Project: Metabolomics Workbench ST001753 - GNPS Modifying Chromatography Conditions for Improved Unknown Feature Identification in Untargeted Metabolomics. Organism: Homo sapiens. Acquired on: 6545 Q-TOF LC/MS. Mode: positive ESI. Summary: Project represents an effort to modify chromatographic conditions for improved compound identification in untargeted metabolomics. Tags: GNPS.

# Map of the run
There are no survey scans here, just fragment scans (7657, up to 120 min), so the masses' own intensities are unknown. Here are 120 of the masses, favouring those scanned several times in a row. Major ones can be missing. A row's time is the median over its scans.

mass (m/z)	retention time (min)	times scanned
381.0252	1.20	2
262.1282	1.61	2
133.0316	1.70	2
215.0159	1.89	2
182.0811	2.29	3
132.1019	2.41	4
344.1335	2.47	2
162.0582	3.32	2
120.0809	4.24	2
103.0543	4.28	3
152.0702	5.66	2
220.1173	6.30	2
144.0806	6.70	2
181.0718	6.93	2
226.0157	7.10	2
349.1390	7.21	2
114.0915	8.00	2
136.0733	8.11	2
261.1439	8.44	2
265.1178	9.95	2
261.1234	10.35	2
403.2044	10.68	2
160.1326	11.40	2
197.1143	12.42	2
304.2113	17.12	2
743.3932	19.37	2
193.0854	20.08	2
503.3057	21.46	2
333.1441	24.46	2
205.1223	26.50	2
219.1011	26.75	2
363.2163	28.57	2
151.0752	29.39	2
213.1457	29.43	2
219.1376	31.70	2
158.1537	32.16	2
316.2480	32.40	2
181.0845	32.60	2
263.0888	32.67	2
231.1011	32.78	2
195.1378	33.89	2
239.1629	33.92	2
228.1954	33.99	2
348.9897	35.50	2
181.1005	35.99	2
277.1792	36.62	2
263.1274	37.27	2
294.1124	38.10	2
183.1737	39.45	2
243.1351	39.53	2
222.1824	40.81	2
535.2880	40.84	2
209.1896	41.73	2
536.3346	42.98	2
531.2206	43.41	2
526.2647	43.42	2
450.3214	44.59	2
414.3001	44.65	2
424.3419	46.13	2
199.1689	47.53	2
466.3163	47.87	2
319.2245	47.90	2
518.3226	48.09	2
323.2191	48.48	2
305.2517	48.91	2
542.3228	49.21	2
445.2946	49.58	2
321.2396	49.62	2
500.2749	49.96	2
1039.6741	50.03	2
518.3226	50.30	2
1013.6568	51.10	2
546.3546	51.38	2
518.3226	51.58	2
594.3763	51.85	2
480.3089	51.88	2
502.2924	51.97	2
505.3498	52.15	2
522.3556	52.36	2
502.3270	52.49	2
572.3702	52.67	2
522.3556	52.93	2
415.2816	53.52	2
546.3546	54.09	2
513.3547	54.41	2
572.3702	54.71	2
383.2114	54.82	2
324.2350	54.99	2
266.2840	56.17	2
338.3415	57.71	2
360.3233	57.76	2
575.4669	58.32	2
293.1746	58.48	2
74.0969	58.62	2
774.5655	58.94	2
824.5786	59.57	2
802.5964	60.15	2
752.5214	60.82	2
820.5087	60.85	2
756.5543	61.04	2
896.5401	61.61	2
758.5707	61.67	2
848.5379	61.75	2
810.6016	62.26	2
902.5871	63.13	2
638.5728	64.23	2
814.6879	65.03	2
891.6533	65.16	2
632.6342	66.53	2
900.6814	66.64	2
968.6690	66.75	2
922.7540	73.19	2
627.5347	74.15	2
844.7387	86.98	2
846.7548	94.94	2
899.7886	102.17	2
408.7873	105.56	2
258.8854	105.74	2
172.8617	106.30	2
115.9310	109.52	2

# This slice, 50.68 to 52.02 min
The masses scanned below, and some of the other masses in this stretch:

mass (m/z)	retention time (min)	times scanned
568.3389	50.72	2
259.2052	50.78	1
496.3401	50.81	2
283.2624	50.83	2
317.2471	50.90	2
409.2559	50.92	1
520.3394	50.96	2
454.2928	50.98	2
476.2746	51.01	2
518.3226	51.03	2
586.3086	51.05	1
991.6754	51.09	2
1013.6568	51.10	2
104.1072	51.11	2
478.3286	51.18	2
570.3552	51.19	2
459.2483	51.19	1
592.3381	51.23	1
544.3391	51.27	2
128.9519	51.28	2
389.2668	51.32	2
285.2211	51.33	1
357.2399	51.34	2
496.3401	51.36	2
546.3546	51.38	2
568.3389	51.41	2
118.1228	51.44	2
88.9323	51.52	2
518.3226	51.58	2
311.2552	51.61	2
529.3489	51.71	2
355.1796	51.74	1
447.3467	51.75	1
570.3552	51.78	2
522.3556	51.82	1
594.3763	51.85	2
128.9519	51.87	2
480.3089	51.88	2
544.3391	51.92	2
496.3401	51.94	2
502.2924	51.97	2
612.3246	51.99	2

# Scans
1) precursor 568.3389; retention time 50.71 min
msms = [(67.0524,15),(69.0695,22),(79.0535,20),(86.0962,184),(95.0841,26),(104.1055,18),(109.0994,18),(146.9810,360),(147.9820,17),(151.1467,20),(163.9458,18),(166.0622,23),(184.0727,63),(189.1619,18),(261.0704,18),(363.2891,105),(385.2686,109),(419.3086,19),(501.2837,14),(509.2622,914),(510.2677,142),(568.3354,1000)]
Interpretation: [M+Na]+ of LPC 20:3, C28H52NO7P.
Annotated peaks:
m/z 86.0962 C5H12N+
m/z 146.9810 C2H5NaO4P+
m/z 363.2891 C23H39O3+
m/z 509.2622 C25H43NaO7P+ (loss of C3H9N)
m/z 568.3354 C28H52NNaO7P+ precursor

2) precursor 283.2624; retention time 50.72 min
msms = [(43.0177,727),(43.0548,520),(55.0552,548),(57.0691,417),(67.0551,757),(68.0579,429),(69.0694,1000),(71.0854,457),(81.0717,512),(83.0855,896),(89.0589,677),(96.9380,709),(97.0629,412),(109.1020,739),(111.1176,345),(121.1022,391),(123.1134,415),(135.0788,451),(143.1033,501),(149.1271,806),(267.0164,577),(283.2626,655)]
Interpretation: A weak lead: FA 18:1, C18H34O2, [M+H]+.

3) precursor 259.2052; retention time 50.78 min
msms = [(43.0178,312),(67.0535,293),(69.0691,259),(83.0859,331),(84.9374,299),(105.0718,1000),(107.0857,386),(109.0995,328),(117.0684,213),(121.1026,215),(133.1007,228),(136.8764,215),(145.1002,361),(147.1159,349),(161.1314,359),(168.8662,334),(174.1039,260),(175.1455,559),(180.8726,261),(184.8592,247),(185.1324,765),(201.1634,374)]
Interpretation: The ion is C18H27O+.

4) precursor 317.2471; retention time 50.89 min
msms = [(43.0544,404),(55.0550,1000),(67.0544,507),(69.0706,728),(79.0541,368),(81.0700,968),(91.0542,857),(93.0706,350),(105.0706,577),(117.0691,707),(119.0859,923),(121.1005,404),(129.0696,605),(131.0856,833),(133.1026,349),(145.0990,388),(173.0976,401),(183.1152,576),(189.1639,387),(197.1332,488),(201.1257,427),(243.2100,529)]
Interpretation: The ion is C21H33O2+.
Annotated peaks:
m/z 43.0544 C3H7+
m/z 55.0550 C4H7+
m/z 67.0544 C5H7+
m/z 69.0706 C5H9+
m/z 79.0541 C6H7+
m/z 81.0700 C6H9+
m/z 91.0542 C7H7+
m/z 93.0706 C7H9+
m/z 105.0706 C8H9+
m/z 117.0691 C9H9+
m/z 119.0859 C9H11+
m/z 121.1005 C9H13+
m/z 129.0696 C10H9+
m/z 131.0856 C10H11+
m/z 189.1639 C14H21+
m/z 243.2100 C18H27+ (loss of C3H6O2)

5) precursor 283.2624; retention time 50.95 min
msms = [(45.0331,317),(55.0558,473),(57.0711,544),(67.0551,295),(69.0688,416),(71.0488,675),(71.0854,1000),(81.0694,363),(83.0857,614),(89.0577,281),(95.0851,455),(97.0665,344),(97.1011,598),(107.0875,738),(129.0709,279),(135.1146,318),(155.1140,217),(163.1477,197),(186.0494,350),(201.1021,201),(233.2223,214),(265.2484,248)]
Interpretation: The ion is C18H35O2+.

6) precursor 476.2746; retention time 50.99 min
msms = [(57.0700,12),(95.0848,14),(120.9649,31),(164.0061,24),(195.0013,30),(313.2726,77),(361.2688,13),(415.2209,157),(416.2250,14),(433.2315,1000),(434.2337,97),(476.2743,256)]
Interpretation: LPE 16:0, C21H44NO7P, [M+Na]+ (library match). Belongs to lysophosphatidylethanolamine.
Annotated peaks:
m/z 313.2726 C19H37O3+
m/z 415.2209 C19H37NaO6P+ (loss of C2H7NO)
m/z 433.2315 C19H39NaO7P+ (loss of C2H5N)
m/z 476.2743 C21H44NNaO7P+ precursor

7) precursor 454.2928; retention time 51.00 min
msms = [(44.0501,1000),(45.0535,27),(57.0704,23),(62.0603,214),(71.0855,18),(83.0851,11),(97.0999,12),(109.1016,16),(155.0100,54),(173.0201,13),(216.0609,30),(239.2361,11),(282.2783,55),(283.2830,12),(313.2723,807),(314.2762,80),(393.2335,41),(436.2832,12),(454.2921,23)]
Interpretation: Comes out with scan 6, and the two masses fit one molecule, C21H44NO7P, as [M+Na]+ there and [M+H]+ here. lysophosphatidylethanolamine; LPE 16:0; C21H44NO7P; [M+H]+.
Annotated peaks:
m/z 44.0501 C2H6N+
m/z 62.0603 C2H8NO+
m/z 155.0100 C3H8O5P+
m/z 282.2783 C18H36NO+
m/z 313.2723 C19H37O3+
m/z 454.2921 C21H45NO7P+ precursor

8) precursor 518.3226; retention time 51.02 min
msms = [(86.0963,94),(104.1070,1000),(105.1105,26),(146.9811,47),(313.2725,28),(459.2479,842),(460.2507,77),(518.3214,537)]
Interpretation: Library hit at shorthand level: LPC 16:0 | C24H50NO7P | [M+Na]+. The spectrum gives chain length, not branching or attachment site. Belongs to lysophosphatidylcholine.
Annotated peaks:
m/z 86.0963 C5H12N+
m/z 104.1070 C5H14NO+
m/z 146.9811 C2H5NaO4P+
m/z 313.2725 C19H37O3+
m/z 459.2479 C21H41NaO7P+ (loss of C3H9N)
m/z 518.3214 C24H50NNaO7P+ precursor

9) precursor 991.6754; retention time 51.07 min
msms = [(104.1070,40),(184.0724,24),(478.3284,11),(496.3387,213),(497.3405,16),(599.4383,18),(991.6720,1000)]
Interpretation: Appears at about the same time as scan 8, and the two masses fit one molecule, C24H50NO7P, as [M+Na]+ there and [2M+H]+ here. That would make the ion C48H101N2O14P2+.
Annotated peaks:
m/z 104.1070 C5H14NO+
m/z 184.0724 C5H15NO4P+
m/z 991.6720 C48H101N2O14P2+ precursor

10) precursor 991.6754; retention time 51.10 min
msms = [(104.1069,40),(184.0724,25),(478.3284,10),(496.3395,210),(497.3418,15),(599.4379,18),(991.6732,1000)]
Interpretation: Comes out with scan 8, and together they fit one molecule, C24H50NO7P, as [M+Na]+ there and [2M+H]+ here. So this ion is probably C48H101N2O14P2+.
Annotated peaks:
m/z 104.1069 C5H14NO+
m/z 184.0724 C5H15NO4P+
m/z 991.6732 C48H101N2O14P2+ precursor

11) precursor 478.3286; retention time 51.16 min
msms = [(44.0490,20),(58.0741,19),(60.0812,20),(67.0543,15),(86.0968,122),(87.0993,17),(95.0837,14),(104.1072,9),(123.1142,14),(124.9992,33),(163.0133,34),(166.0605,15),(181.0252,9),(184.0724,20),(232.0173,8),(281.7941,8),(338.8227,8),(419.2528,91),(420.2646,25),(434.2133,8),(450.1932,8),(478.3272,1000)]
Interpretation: Probably LPC 16:0, C24H50NO7P, as [M+H-H2O]+.
Annotated peaks:
m/z 44.0490 C2H6N+
m/z 60.0812 C3H10N+
m/z 67.0543 C5H7+
m/z 86.0968 C5H12N+
m/z 104.1072 C5H14NO+
m/z 124.9992 C2H6O4P+
m/z 181.0252 C5H10O5P+
m/z 184.0724 C5H15NO4P+
m/z 419.2528 C21H40O6P+ (loss of C3H9N)
m/z 478.3272 C24H49NO6P+ precursor

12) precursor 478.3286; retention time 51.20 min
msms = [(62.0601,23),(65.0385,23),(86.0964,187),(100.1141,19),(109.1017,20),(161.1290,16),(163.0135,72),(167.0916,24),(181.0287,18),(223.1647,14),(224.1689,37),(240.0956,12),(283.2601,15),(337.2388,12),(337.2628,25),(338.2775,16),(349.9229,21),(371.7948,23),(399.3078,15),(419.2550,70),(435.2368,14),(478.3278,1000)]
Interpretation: Probably LPC 16:0, C24H50NO7P, as [M+H-H2O]+.
Annotated peaks:
m/z 62.0601 C2H8NO+
m/z 65.0385 C5H5+
m/z 86.0964 C5H12N+
m/z 109.1017 C8H13+
m/z 419.2550 C21H40O6P+ (loss of C3H9N)
m/z 478.3278 C24H49NO6P+ precursor

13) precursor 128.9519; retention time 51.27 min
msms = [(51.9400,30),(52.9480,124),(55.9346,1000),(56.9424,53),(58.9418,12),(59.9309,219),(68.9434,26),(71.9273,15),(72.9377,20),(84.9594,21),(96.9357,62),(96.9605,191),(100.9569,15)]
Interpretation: Reads as inorganic or metal-containing ion.

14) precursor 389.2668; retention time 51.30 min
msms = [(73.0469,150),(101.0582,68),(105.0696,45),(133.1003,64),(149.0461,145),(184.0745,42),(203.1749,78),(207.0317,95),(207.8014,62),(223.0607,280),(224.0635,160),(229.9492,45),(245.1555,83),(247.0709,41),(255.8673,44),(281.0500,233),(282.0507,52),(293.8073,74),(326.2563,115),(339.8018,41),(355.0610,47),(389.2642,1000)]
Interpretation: By mass alone: 133.1003 C10H13+, 105.0696 C8H9+.

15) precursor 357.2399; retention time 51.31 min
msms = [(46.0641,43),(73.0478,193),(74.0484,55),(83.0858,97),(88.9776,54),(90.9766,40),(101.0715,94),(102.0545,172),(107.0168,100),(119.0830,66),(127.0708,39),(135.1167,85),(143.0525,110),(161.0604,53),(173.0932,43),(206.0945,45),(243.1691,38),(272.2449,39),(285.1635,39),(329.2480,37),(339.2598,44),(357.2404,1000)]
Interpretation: By mass alone: 135.1167 C10H15+, 102.0545 C4H8NO2+, 101.0715 C4H9N2O+, 83.0858 C6H11+, 46.0641 C2H8N+.

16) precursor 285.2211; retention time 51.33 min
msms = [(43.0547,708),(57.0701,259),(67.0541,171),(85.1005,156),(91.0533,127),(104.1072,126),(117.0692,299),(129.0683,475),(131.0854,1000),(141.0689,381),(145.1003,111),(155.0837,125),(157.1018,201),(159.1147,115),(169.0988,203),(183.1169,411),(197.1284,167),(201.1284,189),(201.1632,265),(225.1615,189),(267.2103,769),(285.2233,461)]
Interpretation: A weak lead: FA 20:5, C20H30O2, [M+H-H2O]+.
Annotated peaks:
m/z 43.0547 C3H7+
m/z 57.0701 C4H9+
m/z 67.0541 C5H7+
m/z 85.1005 C6H13+
m/z 91.0533 C7H7+
m/z 117.0692 C9H9+
m/z 131.0854 C10H11+
m/z 141.0689 C11H9+
m/z 145.1003 C11H13+
m/z 157.1018 C12H13+
m/z 183.1169 C14H15+
m/z 201.1632 C15H21+ (loss of C5H8O)
m/z 267.2103 C20H27+ (loss of H2O)
m/z 285.2233 C20H29O+ precursor

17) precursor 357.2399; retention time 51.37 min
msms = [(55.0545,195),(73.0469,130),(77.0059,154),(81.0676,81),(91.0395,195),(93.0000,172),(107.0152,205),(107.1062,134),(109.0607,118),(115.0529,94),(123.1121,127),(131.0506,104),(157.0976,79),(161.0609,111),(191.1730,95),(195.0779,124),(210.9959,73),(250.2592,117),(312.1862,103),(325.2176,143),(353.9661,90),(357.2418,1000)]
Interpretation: By mass alone: 91.0395 C3H7O3+, 55.0545 C4H7+.

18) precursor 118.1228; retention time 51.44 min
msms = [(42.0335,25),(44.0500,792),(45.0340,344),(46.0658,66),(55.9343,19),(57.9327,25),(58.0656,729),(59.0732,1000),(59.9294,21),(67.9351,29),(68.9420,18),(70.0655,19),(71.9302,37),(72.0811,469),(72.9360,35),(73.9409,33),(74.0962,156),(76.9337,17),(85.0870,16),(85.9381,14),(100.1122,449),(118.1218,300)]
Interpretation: Likely N,N-Diethylethanolamine, CCN(CC)CCO (C6H15NO, [M+H]+). Likely class: Organonitrogen compounds.
Possible structures for C6H15NO [M+H]+ (probability):
0.80 N,N-Diethylethanolamine, CCN(CC)CCO
0.20 none of these
Annotated peaks:
m/z 44.0500 C2H6N+ (loss of C4H10O)
m/z 45.0340 C2H5O+ (loss of C4H11N)
m/z 46.0658 C2H8N+ (loss of C4H8O)
m/z 58.0656 C3H8N+ (loss of C3H8O)
m/z 72.0811 C4H10N+ (loss of C2H6O)
m/z 74.0962 C4H12N+ (loss of C2H4O)
m/z 100.1122 C6H14N+ (loss of H2O)
m/z 118.1218 C6H16NO+ precursor

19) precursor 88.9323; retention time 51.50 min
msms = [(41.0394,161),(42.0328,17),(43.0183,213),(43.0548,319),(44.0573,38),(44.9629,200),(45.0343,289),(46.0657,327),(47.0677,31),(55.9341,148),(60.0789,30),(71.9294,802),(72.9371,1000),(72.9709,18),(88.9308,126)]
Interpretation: Probably not a sample metabolite as such: iron adduct ion, FeHO2+.

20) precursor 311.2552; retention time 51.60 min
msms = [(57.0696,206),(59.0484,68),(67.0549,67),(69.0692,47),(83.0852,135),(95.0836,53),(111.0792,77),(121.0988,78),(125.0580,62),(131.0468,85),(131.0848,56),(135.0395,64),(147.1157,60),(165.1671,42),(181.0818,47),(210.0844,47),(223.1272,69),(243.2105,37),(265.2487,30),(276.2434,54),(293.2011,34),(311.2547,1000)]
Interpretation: Losses from the precursor: CH2O2 to 265.2487. By mass alone: 83.0852 C6H11+, 69.0692 C5H9+, 67.0549 C5H7+, 59.0484 C3H7O+, 57.0696 C4H9+.

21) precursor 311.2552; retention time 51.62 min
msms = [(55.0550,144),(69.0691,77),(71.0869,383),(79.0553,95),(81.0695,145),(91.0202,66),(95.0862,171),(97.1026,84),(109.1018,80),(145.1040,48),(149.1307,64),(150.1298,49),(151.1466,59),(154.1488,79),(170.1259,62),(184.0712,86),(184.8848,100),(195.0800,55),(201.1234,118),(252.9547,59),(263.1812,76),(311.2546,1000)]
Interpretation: By mass alone: 109.1018 C8H13+, 95.0862 C7H11+, 81.0695 C6H9+, 69.0691 C5H9+, 55.0550 C4H7+.

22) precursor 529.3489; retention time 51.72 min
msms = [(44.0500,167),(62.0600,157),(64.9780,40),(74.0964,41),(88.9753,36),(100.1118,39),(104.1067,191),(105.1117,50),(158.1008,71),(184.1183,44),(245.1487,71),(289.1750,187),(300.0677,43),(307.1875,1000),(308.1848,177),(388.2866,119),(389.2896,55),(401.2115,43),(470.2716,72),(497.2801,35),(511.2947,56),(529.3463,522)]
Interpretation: By mass alone: 104.1067 C5H14NO+, 62.0600 C2H8NO+, 44.0500 C2H6N+.

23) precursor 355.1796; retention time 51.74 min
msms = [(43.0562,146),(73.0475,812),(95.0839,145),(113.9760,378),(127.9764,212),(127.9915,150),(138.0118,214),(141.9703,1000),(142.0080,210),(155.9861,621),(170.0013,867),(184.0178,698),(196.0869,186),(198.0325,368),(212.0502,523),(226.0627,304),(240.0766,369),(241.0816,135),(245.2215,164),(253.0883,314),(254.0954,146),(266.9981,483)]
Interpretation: No confident match or formula.

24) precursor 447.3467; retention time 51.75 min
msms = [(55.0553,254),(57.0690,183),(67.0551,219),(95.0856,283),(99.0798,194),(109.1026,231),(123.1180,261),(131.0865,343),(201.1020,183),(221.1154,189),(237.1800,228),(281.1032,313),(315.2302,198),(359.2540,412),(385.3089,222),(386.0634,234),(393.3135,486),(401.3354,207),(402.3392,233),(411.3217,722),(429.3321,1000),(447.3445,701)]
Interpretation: Best ion formula, uncertain: C28H47O4+.

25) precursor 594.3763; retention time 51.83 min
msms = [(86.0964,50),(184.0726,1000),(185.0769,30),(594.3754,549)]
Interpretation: Probably PC 21:1;O, C29H56NO9P, as [M+H]+.
Annotated peaks:
m/z 86.0964 C5H12N+
m/z 184.0726 C5H15NO4P+
m/z 594.3754 C29H57NO9P+ precursor

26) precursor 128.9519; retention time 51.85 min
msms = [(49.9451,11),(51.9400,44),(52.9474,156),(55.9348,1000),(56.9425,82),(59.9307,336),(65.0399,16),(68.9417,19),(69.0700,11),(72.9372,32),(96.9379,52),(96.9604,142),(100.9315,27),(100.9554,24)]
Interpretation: Reads as inorganic or metal-containing ion.

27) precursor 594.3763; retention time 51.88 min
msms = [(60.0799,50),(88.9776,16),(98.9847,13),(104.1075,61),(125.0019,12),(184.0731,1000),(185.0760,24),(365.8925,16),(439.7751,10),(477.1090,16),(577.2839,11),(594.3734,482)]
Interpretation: Probably PC 21:1;O, C29H56NO9P, as [M+H]+.
Annotated peaks:
m/z 60.0799 C3H10N+
m/z 104.1075 C5H14NO+
m/z 184.0731 C5H15NO4P+
m/z 594.3734 C29H57NO9P+ precursor

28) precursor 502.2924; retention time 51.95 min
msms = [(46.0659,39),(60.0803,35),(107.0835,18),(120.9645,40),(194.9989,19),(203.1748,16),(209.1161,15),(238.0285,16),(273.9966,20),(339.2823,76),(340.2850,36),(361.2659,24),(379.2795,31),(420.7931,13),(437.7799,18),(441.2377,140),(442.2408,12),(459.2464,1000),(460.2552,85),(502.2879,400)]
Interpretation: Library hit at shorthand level: LPE 18:1 | C23H46NO7P | [M+Na]+. Double-bond position and branching are not determined. Belongs to lysophosphatidylethanolamine.
Annotated peaks:
m/z 379.2795 C21H40NaO4+
m/z 441.2377 C21H39NaO6P+ (loss of C2H7NO)
m/z 459.2464 C21H41NaO7P+ (loss of C2H5N)
m/z 502.2879 C23H46NNaO7P+ precursor

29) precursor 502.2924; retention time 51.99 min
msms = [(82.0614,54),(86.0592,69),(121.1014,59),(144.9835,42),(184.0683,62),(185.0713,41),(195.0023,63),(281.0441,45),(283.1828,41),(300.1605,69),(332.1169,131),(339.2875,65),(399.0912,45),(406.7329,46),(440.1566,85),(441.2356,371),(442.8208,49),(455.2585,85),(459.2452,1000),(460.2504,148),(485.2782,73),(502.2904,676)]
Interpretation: Best ion formula, uncertain: C23H46NNaO7P+. Likely class: Glycerophospholipids.
Annotated peaks:
m/z 86.0592 C4H8NO+
m/z 121.1014 C9H13+
m/z 195.0023 C3H9NaO6P+
m/z 441.2356 C21H39NaO6P+ (loss of C2H7NO)
m/z 459.2452 C21H41NaO7P+ (loss of C2H5N)
m/z 502.2904 C23H46NNaO7P+ precursor

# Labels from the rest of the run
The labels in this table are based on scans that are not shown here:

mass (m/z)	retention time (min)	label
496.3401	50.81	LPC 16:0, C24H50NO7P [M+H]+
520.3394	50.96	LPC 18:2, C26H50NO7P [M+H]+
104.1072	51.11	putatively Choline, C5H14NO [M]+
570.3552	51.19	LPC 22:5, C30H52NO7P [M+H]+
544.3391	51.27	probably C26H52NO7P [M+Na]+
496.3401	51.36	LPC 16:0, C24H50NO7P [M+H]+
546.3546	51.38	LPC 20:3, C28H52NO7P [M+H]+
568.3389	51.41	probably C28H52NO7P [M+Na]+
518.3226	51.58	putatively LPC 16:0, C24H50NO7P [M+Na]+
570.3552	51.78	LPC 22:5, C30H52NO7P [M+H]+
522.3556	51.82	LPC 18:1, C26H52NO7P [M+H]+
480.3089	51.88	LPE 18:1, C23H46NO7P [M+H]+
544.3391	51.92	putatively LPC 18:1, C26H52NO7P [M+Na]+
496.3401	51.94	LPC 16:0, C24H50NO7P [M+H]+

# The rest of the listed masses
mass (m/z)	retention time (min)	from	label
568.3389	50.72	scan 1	LPC 20:3, C28H52NO7P [M+Na]+
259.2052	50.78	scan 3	probably C18H27O+
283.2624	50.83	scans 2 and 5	tentatively FA 18:1, C18H34O2 [M+H]+
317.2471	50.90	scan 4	C21H33O2+
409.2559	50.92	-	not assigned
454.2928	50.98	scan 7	LPE 16:0, C21H44NO7P [M+H]+
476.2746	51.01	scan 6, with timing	probably [M+Na]+ of the molecule that gives 454.2928 (LPE 16:0)
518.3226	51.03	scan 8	putatively LPC 16:0, C24H50NO7P [M+Na]+
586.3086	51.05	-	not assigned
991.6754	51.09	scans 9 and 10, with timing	probably [2M+H]+ of the molecule that gives 518.3226 (putatively LPC 16:0)
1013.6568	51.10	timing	probably [2M+Na]+ of the molecule that gives 518.3226 (putatively LPC 16:0)
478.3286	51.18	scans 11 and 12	likely LPC 16:0, C24H50NO7P [M+H-H2O]+
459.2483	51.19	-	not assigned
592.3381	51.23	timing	probably [M+Na]+ of the molecule that gives 570.3552 (LPC 22:5)
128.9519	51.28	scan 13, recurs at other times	probably an inorganic or metal-containing ion (perhaps background, or a peak's tail)
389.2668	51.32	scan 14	not assigned
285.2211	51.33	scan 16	tentatively FA 20:5, C20H30O2 [M+H-H2O]+
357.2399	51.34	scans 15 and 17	not assigned
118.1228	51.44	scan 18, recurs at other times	likely N,N-Diethylethanolamine, C6H15NO [M+H]+, usually a lab contaminant (perhaps background, or a peak's tail)
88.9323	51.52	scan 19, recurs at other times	probably an iron adduct ion (perhaps background, or a peak's tail)
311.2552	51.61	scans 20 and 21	not assigned
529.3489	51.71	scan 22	not assigned
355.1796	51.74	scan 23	not assigned
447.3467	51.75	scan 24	tentatively C28H47O4+
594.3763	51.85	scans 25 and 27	likely PC 21:1;O, C29H56NO9P [M+H]+
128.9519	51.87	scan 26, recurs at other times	probably an inorganic or metal-containing ion (perhaps background, or a peak's tail)
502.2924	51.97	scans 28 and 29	putatively LPE 18:1, C23H46NO7P [M+Na]+
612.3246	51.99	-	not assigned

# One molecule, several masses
- At 50.98 min, 2 masses probably come from one molecule, LPE 16:0 (C21H44NO7P): 454.2928 [M+H]+ and 476.2746 [M+Na]+.
- At 51.03 min, 3 masses probably come from one molecule, putatively LPC 16:0 (C24H50NO7P): 518.3226 [M+Na]+, 991.6754 [2M+H]+ and 1013.6568 [2M+Na]+.
- At 51.19 min, 2 masses probably come from one molecule, LPC 22:5 (C30H52NO7P): 570.3552 [M+H]+ and 592.3381 [M+Na]+.